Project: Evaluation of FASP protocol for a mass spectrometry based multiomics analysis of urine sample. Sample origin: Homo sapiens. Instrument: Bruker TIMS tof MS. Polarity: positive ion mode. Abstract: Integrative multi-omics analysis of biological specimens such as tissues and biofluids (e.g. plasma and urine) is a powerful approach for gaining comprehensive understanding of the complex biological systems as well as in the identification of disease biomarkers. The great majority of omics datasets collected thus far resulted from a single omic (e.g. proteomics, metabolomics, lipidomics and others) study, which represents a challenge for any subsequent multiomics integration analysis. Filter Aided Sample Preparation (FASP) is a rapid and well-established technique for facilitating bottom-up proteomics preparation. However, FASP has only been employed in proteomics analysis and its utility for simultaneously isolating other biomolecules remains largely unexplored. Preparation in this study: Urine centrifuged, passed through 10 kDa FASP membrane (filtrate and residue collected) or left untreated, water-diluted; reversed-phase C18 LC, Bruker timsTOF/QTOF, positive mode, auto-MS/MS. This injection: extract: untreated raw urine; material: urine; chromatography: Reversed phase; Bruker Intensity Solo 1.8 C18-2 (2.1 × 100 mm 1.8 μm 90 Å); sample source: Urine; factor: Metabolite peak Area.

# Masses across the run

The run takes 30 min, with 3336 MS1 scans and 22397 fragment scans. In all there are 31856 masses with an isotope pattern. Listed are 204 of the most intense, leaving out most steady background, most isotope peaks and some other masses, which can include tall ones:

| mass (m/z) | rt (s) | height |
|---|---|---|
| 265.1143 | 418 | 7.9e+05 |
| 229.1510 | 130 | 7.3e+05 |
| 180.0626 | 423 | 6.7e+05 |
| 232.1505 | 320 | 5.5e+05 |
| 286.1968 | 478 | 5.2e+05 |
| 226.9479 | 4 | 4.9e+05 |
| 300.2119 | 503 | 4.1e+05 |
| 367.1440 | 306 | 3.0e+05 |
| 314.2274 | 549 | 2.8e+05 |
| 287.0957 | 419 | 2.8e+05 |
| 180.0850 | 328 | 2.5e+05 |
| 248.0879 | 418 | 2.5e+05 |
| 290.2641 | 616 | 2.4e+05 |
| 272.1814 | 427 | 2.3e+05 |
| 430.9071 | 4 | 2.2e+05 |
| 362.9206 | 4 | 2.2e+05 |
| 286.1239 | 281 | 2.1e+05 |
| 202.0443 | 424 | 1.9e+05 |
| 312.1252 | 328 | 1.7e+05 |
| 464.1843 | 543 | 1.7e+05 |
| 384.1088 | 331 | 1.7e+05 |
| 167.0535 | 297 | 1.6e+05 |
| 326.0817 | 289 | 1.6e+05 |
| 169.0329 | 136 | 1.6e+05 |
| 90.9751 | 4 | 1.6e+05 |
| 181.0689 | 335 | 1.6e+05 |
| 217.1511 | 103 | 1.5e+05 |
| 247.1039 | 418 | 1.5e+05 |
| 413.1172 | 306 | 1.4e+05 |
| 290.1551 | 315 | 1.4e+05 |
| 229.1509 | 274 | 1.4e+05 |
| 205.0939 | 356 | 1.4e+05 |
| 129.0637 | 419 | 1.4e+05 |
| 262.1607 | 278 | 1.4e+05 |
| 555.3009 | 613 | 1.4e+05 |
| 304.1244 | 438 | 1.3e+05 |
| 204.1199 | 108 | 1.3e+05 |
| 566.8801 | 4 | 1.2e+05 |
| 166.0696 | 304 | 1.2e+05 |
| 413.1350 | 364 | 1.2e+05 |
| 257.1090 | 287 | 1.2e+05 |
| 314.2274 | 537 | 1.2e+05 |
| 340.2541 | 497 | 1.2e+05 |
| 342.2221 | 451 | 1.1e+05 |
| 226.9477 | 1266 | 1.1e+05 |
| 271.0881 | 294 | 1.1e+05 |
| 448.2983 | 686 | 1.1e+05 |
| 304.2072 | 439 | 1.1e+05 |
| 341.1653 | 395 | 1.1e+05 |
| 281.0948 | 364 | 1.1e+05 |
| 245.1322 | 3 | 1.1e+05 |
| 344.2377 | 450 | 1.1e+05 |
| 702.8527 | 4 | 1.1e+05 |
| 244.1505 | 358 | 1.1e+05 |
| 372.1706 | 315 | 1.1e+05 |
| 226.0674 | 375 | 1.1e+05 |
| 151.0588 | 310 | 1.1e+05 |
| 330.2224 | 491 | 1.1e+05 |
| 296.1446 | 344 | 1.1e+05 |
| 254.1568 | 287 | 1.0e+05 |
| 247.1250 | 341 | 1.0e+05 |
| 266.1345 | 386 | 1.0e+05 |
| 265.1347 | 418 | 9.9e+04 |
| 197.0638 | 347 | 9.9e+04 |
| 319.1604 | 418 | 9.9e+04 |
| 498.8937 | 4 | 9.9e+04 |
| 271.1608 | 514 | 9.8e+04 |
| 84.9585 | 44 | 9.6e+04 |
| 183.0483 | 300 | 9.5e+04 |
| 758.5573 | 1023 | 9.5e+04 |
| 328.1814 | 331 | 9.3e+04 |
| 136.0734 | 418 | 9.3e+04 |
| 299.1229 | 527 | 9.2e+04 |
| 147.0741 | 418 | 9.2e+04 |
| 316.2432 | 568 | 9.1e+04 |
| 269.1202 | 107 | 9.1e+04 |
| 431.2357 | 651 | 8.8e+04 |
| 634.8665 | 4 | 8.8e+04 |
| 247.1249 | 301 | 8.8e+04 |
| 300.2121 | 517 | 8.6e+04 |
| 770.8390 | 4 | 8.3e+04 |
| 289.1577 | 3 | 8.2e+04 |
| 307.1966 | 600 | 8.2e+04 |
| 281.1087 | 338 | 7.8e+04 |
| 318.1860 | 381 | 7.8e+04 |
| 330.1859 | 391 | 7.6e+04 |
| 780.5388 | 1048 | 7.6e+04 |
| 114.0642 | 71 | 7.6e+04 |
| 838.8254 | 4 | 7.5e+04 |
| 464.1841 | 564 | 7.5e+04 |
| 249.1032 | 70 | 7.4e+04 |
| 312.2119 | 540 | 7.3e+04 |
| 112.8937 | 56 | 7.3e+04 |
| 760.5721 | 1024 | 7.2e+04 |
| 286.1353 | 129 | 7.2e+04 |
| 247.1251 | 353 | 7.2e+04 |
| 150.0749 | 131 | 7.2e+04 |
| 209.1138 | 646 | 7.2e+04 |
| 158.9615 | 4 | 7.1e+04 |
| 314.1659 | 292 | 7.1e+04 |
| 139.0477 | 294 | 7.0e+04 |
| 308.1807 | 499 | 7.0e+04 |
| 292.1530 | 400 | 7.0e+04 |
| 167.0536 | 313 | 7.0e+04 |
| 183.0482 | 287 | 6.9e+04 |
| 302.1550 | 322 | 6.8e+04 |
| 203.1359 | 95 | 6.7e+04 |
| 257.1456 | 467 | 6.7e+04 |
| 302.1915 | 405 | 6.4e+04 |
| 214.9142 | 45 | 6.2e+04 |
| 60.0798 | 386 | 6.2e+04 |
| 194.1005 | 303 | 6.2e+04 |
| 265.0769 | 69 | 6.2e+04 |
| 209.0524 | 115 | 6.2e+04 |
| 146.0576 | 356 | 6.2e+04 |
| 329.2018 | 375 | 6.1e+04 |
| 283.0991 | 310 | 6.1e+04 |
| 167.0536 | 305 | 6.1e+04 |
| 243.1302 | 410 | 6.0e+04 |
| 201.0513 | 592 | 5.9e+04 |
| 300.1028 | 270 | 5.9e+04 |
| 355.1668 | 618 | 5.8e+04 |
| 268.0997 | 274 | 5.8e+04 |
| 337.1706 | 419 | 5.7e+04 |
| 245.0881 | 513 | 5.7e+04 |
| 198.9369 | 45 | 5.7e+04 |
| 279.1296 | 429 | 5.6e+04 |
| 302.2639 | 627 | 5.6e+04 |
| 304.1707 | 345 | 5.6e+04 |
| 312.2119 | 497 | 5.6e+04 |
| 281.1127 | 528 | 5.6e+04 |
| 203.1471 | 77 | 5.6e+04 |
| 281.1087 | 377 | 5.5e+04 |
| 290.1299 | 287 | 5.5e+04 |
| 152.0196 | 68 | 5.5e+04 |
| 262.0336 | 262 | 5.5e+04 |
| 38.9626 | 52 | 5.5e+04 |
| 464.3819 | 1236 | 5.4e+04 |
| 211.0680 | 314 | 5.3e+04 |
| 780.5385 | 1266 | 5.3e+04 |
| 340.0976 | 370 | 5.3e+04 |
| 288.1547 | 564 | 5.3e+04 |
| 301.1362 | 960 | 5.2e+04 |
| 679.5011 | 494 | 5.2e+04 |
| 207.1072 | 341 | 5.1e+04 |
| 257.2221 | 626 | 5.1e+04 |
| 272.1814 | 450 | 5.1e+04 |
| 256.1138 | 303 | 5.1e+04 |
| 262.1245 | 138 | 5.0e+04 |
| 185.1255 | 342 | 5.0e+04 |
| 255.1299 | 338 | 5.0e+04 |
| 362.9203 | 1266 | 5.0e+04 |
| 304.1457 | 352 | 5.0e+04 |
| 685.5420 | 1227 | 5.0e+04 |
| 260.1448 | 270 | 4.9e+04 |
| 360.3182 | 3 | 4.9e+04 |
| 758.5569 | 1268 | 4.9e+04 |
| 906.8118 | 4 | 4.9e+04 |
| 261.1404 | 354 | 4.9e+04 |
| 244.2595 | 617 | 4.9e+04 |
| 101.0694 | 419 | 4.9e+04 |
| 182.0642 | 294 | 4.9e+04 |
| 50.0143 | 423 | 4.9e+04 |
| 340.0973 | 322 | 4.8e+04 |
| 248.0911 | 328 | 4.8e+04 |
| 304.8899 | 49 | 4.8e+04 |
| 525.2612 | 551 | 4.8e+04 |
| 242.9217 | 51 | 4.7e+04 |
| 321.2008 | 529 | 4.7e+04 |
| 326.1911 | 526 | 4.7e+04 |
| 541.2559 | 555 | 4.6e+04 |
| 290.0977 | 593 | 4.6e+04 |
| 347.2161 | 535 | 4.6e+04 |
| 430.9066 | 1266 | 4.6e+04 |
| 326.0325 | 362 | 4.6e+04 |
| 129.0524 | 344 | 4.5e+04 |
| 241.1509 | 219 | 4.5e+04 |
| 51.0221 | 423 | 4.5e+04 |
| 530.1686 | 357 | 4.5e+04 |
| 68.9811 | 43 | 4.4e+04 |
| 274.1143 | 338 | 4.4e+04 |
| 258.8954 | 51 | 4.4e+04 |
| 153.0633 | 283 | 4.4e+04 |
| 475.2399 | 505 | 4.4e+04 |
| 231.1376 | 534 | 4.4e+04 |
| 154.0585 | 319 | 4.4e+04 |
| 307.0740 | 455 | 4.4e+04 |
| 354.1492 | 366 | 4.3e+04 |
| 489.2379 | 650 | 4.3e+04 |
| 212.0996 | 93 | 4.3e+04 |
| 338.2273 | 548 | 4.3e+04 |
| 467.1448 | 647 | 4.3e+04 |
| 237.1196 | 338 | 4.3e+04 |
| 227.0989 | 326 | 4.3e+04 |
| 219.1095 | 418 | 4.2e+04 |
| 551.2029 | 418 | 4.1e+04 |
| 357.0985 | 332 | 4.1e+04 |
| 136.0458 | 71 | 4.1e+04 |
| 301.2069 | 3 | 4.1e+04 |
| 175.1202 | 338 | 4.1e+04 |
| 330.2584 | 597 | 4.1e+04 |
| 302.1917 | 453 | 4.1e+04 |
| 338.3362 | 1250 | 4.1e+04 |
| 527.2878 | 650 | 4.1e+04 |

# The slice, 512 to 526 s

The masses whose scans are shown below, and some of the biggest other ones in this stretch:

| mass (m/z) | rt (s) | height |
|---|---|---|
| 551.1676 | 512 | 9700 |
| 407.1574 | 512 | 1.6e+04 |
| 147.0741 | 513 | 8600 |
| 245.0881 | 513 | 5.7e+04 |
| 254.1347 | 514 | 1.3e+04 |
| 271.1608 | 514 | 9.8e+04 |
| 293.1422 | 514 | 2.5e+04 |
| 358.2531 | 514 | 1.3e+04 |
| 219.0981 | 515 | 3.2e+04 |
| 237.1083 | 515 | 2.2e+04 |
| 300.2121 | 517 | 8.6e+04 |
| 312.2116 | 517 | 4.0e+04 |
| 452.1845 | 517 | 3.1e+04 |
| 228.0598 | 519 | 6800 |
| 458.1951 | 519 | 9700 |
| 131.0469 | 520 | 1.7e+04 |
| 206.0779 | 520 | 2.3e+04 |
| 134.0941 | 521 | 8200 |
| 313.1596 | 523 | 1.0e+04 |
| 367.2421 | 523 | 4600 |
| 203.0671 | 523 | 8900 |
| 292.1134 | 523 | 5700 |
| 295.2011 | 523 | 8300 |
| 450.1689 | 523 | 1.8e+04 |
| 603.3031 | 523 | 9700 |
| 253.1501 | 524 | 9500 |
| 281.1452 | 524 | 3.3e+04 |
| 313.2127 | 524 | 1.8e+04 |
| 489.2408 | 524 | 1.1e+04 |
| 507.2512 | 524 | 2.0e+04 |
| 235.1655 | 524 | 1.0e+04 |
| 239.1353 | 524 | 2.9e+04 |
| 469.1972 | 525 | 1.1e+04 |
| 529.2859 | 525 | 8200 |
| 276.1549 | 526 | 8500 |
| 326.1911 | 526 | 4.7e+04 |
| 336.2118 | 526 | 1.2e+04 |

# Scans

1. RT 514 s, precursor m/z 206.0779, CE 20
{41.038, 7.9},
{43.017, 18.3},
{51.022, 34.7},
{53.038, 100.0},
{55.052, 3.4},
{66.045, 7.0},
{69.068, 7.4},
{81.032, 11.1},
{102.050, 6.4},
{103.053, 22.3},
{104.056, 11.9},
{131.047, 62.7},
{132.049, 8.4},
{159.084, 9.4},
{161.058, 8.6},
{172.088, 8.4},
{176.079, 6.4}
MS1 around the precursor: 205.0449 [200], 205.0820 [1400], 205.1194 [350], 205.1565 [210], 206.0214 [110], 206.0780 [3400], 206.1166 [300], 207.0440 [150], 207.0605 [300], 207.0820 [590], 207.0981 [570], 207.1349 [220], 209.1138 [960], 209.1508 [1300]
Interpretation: Composition C11H12NO3+; not identified further. Confidence 0.99.
Annotated peaks:
  41.038 = C3H5+
  43.017 = C2H3O+
  51.022 = C4H3+
  53.038 = C4H5+
  81.032 = C5H5O+
  103.053 = C8H7+
  131.047 = C9H7O+ (C2H5NO2 lost)
  161.058 = C10H9O2+ (CH3NO lost)

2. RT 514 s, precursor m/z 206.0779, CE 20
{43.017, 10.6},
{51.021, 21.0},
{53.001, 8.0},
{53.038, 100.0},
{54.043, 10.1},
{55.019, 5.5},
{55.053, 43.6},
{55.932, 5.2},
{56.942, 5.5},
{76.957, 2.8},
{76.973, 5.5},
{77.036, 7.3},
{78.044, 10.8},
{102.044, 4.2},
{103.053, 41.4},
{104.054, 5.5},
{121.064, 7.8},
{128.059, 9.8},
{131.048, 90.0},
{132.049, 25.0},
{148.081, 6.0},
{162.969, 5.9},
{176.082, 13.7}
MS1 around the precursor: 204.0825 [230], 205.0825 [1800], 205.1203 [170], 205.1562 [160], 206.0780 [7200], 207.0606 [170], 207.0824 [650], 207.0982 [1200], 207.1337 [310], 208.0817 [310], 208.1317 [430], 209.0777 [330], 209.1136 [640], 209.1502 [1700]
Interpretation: Composition C11H12NO3+; not identified further. Confidence 0.99.
Annotated peaks:
  43.017 = C2H3O+
  51.021 = C4H3+
  53.001 = C3HO+
  53.038 = C4H5+
  55.019 = C3H3O+
  55.053 = C4H7+
  103.053 = C8H7+
  121.064 = C8H9O+ (C3H3NO2 lost)
  131.048 = C9H7O+ (C2H5NO2 lost)

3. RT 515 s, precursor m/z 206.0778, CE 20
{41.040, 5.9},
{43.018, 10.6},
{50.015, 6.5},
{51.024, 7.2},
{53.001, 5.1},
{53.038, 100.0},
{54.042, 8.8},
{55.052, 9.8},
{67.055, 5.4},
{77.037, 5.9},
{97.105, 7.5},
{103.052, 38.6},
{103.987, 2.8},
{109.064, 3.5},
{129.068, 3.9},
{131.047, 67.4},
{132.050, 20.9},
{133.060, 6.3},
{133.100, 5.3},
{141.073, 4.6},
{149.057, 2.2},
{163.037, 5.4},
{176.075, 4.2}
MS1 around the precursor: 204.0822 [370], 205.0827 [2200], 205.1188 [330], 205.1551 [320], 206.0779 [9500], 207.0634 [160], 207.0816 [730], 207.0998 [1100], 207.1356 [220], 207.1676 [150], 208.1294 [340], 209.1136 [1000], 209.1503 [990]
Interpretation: Composition C11H12NO3+; not identified further. Confidence 0.99.
Annotated peaks:
  41.040 = C3H5+
  43.018 = C2H3O+
  51.024 = C4H3+
  53.001 = C3HO+
  53.038 = C4H5+
  55.052 = C4H7+
  67.055 = C5H7+
  77.037 = C6H5+
  103.052 = C8H7+
  131.047 = C9H7O+ (C2H5NO2 lost)
  163.037 = C9H7O3+ (C2H5N lost)

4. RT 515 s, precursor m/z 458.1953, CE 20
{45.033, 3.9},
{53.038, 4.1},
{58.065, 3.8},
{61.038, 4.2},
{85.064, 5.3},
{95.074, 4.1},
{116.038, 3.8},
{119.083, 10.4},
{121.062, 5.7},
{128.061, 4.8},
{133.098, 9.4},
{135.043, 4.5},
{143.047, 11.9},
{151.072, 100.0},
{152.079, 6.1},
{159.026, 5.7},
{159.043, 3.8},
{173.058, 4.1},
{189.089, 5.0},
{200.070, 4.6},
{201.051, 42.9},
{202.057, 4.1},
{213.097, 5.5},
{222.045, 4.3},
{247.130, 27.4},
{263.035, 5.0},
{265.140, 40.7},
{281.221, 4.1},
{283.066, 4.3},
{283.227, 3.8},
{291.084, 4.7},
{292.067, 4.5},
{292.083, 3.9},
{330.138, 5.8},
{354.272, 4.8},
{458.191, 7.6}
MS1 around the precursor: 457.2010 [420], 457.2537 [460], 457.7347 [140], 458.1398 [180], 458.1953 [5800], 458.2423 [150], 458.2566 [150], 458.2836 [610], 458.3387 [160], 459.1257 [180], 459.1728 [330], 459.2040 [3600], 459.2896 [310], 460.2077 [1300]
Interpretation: C21H32NO10+; most likely C21H28O10 as [M+NH4]+. No structure assigned. A better scan would help confirm this. Confidence 0.71.
Annotated peaks:
  53.038 = C4H5+
  85.064 = C5H9O+
  119.083 = C9H11+
  135.043 = C8H7O2+
  143.047 = C10H7O+
  173.058 = C11H9O2+
  189.089 = C12H13O2+
  200.070 = C12H10NO2+
  201.051 = C12H9O3+
  213.097 = C7H17O7+
  247.130 = C15H19O3+
  263.035 = C9H11O9+
  265.140 = C15H21O4+
  283.066 = C9H15O10+
  292.067 = C10H14NO9+
  330.138 = C11H24NO10+

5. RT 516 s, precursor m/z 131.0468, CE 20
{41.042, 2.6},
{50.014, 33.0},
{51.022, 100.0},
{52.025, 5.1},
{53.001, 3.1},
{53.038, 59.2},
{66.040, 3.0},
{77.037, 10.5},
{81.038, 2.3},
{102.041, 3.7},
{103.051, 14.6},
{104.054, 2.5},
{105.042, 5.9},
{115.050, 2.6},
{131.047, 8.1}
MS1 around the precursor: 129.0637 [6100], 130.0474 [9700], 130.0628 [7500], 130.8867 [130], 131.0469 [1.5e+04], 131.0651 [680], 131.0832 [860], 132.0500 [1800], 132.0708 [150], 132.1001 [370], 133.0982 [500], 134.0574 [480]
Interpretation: Elutes with scan 1, which has this ion among its fragments, so it may be a piece formed before the scan. From this scan alone: Composition C9H7O+; not identified further. May be an in-source fragment. Confidence 0.99.
Annotated peaks:
  51.022 = C4H3+ (C5H4O lost)
  77.037 = C6H5+ (C3H2O lost)
  131.047 = C9H7O+ precursor

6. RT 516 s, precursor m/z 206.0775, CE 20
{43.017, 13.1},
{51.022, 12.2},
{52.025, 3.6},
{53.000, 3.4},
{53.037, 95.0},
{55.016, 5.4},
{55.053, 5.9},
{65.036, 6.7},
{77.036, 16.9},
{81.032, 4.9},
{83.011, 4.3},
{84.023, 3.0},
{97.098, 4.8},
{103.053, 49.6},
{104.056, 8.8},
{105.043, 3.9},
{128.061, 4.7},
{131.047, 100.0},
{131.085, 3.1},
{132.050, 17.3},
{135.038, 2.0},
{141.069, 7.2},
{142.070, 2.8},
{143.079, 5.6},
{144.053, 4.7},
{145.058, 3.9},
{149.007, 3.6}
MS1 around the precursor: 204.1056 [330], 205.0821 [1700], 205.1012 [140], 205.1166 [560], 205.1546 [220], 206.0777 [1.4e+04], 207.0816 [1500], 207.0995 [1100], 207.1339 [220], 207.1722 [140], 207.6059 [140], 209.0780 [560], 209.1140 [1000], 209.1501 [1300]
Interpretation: Composition C11H12NO3+; not identified further. Confidence 0.99.
Annotated peaks:
  43.017 = C2H3O+
  51.022 = C4H3+
  53.037 = C4H5+
  55.016 = C3H3O+
  55.053 = C4H7+
  81.032 = C5H5O+
  83.011 = C4H3O2+
  103.053 = C8H7+
  131.047 = C9H7O+ (C2H5NO2 lost)

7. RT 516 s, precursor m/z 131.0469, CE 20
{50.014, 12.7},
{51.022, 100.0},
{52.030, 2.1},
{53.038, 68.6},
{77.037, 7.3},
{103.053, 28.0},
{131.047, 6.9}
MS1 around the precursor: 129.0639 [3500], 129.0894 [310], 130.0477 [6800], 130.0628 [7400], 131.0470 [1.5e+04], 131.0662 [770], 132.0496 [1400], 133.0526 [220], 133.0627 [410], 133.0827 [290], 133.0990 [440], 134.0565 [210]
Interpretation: Elutes with scan 1, which has this ion among its fragments, so it may be a piece formed before the scan. From this scan alone: Composition C9H7O+; not identified further. May be an in-source fragment. Confidence 0.99.
Annotated peaks:
  51.022 = C4H3+ (C5H4O lost)
  77.037 = C6H5+ (C3H2O lost)
  103.053 = C8H7+ (CO lost)
  131.047 = C9H7O+ precursor

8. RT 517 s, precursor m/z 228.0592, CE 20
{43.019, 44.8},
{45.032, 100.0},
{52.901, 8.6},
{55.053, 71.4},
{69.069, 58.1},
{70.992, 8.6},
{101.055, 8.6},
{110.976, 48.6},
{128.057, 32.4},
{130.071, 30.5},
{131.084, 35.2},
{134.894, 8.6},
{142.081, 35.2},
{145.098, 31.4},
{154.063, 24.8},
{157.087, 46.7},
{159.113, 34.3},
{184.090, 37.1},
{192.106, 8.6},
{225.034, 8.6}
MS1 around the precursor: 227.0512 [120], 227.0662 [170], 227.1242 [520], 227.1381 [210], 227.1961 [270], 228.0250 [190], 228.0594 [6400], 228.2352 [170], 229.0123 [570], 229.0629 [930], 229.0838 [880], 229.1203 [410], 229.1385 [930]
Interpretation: C11H11NNaO3+; most likely C11H11NO3 as [M+Na]+. No structure assigned. This ion alone may not settle the call. Confidence 0.79.
Annotated peaks:
  43.019 = C2H3O+
  45.032 = C2H5O+
  55.053 = C4H7+
  69.069 = C5H9+
  131.084 = C10H11+ (CNNaO3 lost)
  154.063 = C9H9NNa+ (C2H2O3 lost)

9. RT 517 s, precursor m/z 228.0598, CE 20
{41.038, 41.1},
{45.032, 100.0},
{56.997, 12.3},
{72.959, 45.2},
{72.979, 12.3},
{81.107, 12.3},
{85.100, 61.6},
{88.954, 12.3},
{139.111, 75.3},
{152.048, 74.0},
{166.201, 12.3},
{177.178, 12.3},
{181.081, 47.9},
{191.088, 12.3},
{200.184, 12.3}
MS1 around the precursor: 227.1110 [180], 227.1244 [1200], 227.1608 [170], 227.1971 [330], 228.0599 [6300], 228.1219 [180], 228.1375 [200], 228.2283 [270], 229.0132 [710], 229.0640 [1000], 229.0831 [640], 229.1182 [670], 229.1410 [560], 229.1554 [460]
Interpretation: Composition C11H11NNaO3+; not identified further. This ion alone may not settle the call. Some main peaks are unassigned, so the spectrum may be mixed.

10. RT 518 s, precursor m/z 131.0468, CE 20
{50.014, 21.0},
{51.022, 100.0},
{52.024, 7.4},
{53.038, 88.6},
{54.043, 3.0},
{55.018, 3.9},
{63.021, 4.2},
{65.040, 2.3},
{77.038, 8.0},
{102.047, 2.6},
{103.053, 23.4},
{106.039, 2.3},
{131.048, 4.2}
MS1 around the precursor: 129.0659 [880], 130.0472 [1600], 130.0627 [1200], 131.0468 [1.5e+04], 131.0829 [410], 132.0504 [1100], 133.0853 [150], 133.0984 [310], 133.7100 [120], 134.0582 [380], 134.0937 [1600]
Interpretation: Comes out with scan 1, which has this ion among its fragments, so it may be a piece formed before the scan. From this scan alone: Composition C9H7O+; not identified further. Confidence 0.99.
Annotated peaks:
  51.022 = C4H3+ (C5H4O lost)
  63.021 = C5H3+ (C4H4O lost)
  77.038 = C6H5+ (C3H2O lost)
  103.053 = C8H7+ (CO lost)
  131.048 = C9H7O+ precursor

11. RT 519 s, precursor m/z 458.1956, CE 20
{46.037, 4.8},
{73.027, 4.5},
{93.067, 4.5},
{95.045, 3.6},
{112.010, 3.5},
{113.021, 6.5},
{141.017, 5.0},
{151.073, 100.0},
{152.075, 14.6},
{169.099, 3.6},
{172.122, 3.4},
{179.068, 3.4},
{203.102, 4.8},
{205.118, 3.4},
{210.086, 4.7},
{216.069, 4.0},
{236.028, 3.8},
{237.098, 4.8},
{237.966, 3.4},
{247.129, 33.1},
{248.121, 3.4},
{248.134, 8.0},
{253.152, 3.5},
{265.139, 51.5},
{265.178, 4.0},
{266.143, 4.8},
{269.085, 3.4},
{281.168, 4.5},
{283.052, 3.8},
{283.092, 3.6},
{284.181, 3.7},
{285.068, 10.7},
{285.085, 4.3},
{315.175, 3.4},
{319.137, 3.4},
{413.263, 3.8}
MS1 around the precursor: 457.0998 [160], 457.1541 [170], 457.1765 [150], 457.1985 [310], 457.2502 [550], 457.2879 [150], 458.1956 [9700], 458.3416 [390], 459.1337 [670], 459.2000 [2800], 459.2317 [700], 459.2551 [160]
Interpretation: C21H32NO10+; most likely C21H28O10 as [M+NH4]+. No structure assigned. Confidence 0.92. Likely class: Organooxygen compounds.
Candidates for C21H28O10 [M+NH4]+, with the chance of each:
  45% gamma-CEHC glucuronide, Cc1c(OC2OC(C(=O)O)C(O)C(O)C2O)cc2c(c1C)OC(C)(CCC(=O)O)CC2
  55% other
Annotated peaks:
  73.027 = C3H5O2+
  113.021 = C5H5O3+
  141.017 = C6H5O4+
  151.073 = C9H11O2+
  247.129 = C15H19O3+
  265.139 = C15H21O4+
  265.178 = C16H25O3+

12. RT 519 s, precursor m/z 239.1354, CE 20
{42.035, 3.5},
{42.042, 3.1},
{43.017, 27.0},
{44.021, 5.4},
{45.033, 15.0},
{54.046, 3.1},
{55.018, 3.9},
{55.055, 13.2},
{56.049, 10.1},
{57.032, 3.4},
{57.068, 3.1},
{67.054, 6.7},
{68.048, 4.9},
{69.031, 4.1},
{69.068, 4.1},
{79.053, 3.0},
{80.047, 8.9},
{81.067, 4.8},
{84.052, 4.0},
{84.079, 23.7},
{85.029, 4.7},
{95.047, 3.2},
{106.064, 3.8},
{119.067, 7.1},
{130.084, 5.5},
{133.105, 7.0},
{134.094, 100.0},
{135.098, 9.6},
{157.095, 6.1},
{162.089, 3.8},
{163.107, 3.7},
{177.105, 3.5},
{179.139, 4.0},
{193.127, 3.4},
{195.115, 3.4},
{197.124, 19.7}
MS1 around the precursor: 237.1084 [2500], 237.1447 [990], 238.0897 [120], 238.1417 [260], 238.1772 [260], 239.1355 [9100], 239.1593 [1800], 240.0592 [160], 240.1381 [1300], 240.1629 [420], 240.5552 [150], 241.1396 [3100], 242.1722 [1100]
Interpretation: C12H19N2O3+; most likely C12H18N2O3 as [M+H]+. No structure assigned. Confidence 0.90. Likely class: Carboxylic acids and derivatives.
Candidates for C12H18N2O3 [M+H]+, with the chance of each:
  12% CC(=O)NC(CCCCn1cccc1)C(=O)O (in silico)
  7% CC(=O)c1cccn1CCCCC(N)C(=O)O (in silico)
  81% other
Annotated peaks:
  43.017 = C2H3O+
  45.033 = C2H5O+
  55.055 = C4H7+
  56.049 = C3H6N+
  67.054 = C5H7+
  68.048 = C4H6N+
  69.068 = C5H9+
  84.079 = C5H10N+
  85.029 = C4H5O2+
  130.084 = C6H12NO2+
  157.095 = C7H13N2O2+ (C5H6O lost)

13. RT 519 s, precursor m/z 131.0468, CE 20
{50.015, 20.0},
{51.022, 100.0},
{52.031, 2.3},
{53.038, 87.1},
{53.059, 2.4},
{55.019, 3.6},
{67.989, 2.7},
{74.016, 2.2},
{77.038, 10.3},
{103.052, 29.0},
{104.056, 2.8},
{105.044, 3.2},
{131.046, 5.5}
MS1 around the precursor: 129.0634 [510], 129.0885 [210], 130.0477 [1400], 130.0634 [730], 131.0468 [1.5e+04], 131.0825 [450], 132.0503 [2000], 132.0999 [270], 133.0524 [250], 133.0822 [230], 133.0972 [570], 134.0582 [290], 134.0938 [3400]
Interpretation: Comes out with scan 1, which has this ion among its fragments, so it may be a piece broken off in the ion source. Going by this scan only: Composition C9H7O+; not identified further. Confidence 0.99.
Annotated peaks:
  51.022 = C4H3+ (C5H4O lost)
  77.038 = C6H5+ (C3H2O lost)

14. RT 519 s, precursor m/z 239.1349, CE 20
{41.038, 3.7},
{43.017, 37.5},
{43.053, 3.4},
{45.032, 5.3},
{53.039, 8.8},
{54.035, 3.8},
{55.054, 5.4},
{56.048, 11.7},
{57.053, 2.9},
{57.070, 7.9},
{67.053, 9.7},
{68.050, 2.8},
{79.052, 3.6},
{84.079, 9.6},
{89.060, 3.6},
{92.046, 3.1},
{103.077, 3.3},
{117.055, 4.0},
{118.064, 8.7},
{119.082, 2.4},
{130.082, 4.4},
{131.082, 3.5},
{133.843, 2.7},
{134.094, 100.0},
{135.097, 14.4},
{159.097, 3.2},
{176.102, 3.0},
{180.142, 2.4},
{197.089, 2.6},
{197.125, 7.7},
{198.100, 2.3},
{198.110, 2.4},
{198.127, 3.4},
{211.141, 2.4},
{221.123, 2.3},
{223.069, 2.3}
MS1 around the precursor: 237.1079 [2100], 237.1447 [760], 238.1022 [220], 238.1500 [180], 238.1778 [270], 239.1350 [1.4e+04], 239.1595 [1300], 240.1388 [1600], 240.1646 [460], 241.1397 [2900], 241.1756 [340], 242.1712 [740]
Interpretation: C12H19N2O3+; most likely C12H18N2O3 as [M+H]+. No structure assigned. Confidence 0.91. Likely class: Carboxylic acids and derivatives.
Candidates for C12H18N2O3 [M+H]+, with the chance of each:
  12% CC(=O)NC(CCCCn1cccc1)C(=O)O (in silico)
  7% CC(=O)c1cccn1CCCCC(N)C(=O)O (in silico)
  81% other
Annotated peaks:
  43.017 = C2H3O+
  45.032 = C2H5O+
  53.039 = C4H5+
  55.054 = C4H7+
  56.048 = C3H6N+
  57.070 = C4H9+
  67.053 = C5H7+
  84.079 = C5H10N+
  118.064 = C8H8N+
  197.125 = C10H17N2O2+ (C2H2O lost)

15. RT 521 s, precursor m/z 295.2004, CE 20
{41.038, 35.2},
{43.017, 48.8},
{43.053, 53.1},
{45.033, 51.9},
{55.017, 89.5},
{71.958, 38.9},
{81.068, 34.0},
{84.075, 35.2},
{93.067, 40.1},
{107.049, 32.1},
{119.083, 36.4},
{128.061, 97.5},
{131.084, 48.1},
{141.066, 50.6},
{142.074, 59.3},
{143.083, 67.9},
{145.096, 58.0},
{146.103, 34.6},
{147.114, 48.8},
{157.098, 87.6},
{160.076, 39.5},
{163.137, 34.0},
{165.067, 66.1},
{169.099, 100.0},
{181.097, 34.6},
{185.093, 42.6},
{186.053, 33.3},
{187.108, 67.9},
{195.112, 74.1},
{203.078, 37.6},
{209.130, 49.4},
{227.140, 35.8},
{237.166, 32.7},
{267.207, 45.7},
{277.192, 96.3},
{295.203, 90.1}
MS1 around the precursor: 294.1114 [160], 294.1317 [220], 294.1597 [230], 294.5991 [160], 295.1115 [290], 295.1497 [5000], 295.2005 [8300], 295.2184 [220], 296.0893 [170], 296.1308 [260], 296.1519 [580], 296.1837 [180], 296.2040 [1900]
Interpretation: Precursor ion composition C16H27N2O3+; no structure assigned.
Annotated peaks:
  41.038 = C3H5+
  43.017 = C2H3O+
  43.053 = C3H7+
  45.033 = C2H5O+
  55.017 = C3H3O+
  93.067 = C2H9N2O2+
  107.049 = C7H7O+
  119.083 = C9H11+
  131.084 = C10H11+
  141.066 = C6H9N2O2+
  143.083 = C6H11N2O2+
  145.096 = C6H13N2O2+
  147.114 = C6H15N2O2+
  157.098 = C7H13N2O2+
  160.076 = C10H10NO+
  169.099 = C13H13+
  181.097 = C9H13N2O2+
  187.108 = C8H15N2O3+
  195.112 = C10H15N2O2+
  227.140 = C11H19N2O3+ (C5H8 lost)
  267.207 = C15H27N2O2+ (CO lost)
  277.192 = C16H25N2O2+ (H2O lost)
  295.203 = C16H27N2O3+ precursor

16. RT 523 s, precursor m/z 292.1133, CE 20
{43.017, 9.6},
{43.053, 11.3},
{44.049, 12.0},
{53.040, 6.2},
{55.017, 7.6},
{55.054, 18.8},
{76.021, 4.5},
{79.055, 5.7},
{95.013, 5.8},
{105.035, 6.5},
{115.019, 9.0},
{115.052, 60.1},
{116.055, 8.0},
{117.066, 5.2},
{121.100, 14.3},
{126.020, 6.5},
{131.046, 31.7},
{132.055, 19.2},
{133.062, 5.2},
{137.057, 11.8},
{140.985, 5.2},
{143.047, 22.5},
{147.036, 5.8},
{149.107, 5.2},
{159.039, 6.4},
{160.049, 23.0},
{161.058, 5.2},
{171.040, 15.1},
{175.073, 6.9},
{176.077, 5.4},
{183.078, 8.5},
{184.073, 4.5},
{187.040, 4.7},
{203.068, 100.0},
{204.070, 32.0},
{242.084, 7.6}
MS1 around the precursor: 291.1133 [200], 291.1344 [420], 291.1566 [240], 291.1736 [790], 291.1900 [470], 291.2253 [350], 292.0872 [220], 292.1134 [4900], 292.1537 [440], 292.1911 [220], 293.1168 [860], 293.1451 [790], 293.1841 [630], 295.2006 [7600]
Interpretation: C15H18NO5+; most likely C15H17NO5 as [M+H]+. No structure assigned. A better scan would help confirm this. Confidence 0.85.
Annotated peaks:
  43.017 = C2H3O+
  43.053 = C3H7+
  44.049 = C2H6N+
  53.040 = C4H5+
  55.017 = C3H3O+
  55.054 = C4H7+
  79.055 = C6H7+
  95.013 = C5H3O2+
  105.035 = C7H5O+
  115.052 = C9H7+
  121.100 = C9H13+
  126.020 = C5H4NO3+
  137.057 = C8H9O2+
  143.047 = C10H7O+
  161.058 = C10H9O2+
  175.073 = C11H11O2+
  183.078 = C13H11O+
  203.068 = C12H11O3+ (C3H7NO2 lost)

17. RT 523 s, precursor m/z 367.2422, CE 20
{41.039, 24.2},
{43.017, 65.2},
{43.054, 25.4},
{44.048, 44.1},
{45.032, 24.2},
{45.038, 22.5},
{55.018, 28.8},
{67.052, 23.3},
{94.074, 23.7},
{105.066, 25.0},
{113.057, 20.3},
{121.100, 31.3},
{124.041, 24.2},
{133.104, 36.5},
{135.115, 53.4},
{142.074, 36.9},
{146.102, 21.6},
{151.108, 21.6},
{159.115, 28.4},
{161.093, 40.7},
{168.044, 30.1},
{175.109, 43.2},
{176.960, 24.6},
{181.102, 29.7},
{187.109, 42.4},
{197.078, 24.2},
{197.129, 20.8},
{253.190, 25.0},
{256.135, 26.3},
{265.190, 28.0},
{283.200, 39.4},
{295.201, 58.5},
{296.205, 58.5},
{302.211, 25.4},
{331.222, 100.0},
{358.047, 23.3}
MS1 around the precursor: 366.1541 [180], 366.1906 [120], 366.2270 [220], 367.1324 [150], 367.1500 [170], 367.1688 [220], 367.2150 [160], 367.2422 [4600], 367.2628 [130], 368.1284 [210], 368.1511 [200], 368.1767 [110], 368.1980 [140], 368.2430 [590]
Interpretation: Precursor loses 2 H2O to 331.222. Fragments with one fitting formula: 55.018 C3H3O+, 45.032 C2H5O+, 44.048 C2H6N+, 43.054 C3H7+, 43.017 C2H3O+, 41.039 C3H5+.

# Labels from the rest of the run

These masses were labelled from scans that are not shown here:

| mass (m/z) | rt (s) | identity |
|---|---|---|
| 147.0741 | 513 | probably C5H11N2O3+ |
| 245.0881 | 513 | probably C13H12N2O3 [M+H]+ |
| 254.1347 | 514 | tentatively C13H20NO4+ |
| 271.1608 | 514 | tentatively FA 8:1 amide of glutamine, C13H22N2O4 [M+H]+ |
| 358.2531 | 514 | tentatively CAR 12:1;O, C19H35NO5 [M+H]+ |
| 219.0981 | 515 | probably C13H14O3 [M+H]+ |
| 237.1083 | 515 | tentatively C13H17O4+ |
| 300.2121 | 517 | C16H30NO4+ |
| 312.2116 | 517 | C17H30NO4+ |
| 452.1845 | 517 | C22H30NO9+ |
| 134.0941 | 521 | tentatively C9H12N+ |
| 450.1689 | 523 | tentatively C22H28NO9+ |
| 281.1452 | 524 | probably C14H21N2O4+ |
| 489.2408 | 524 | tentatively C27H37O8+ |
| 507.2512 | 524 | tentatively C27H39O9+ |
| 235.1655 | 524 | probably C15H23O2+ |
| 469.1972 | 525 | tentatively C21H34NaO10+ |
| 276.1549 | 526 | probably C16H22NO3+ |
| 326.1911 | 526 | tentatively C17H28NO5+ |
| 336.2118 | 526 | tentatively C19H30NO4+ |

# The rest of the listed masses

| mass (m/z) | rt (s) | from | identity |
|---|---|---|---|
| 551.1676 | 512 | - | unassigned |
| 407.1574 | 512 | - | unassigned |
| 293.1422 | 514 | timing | probably [M+Na]+ of the molecule that gives 271.1608 (tentatively FA 8:1 amide of glutamine) |
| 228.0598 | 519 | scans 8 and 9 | probably C11H11NO3 [M+Na]+ |
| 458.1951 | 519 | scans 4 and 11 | probably C21H28O10 [M+NH4]+ |
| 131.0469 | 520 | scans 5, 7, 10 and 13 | C9H7O+ |
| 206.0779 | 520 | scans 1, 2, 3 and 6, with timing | probably [M+H]+ of the molecule that gives 228.0598 (C11H11NO3) |
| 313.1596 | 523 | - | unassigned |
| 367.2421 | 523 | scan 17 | unassigned |
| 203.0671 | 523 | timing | probably an in-source fragment of the molecule that gives 292.1134 (C15H17NO5) |
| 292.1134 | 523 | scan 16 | probably C15H17NO5 [M+H]+ |
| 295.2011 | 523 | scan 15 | C16H27N2O3+ |
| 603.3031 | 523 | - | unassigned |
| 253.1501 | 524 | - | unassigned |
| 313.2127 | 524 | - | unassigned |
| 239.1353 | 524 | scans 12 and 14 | probably C12H18N2O3 [M+H]+ |
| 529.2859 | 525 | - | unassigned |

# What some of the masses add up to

- At 514 s, 2 masses probably come from one molecule, tentatively FA 8:1 amide of glutamine (C13H22N2O4): 271.1608 [M+H]+ and 293.1422 [M+Na]+.
- At 519 s, 2 masses probably come from one molecule, C11H11NO3: 228.0598 [M+Na]+ and 206.0779 [M+H]+.
- At 523 s, 2 masses probably come from one molecule, C15H17NO5: 292.1134 [M+H]+ and 203.0671 fragment.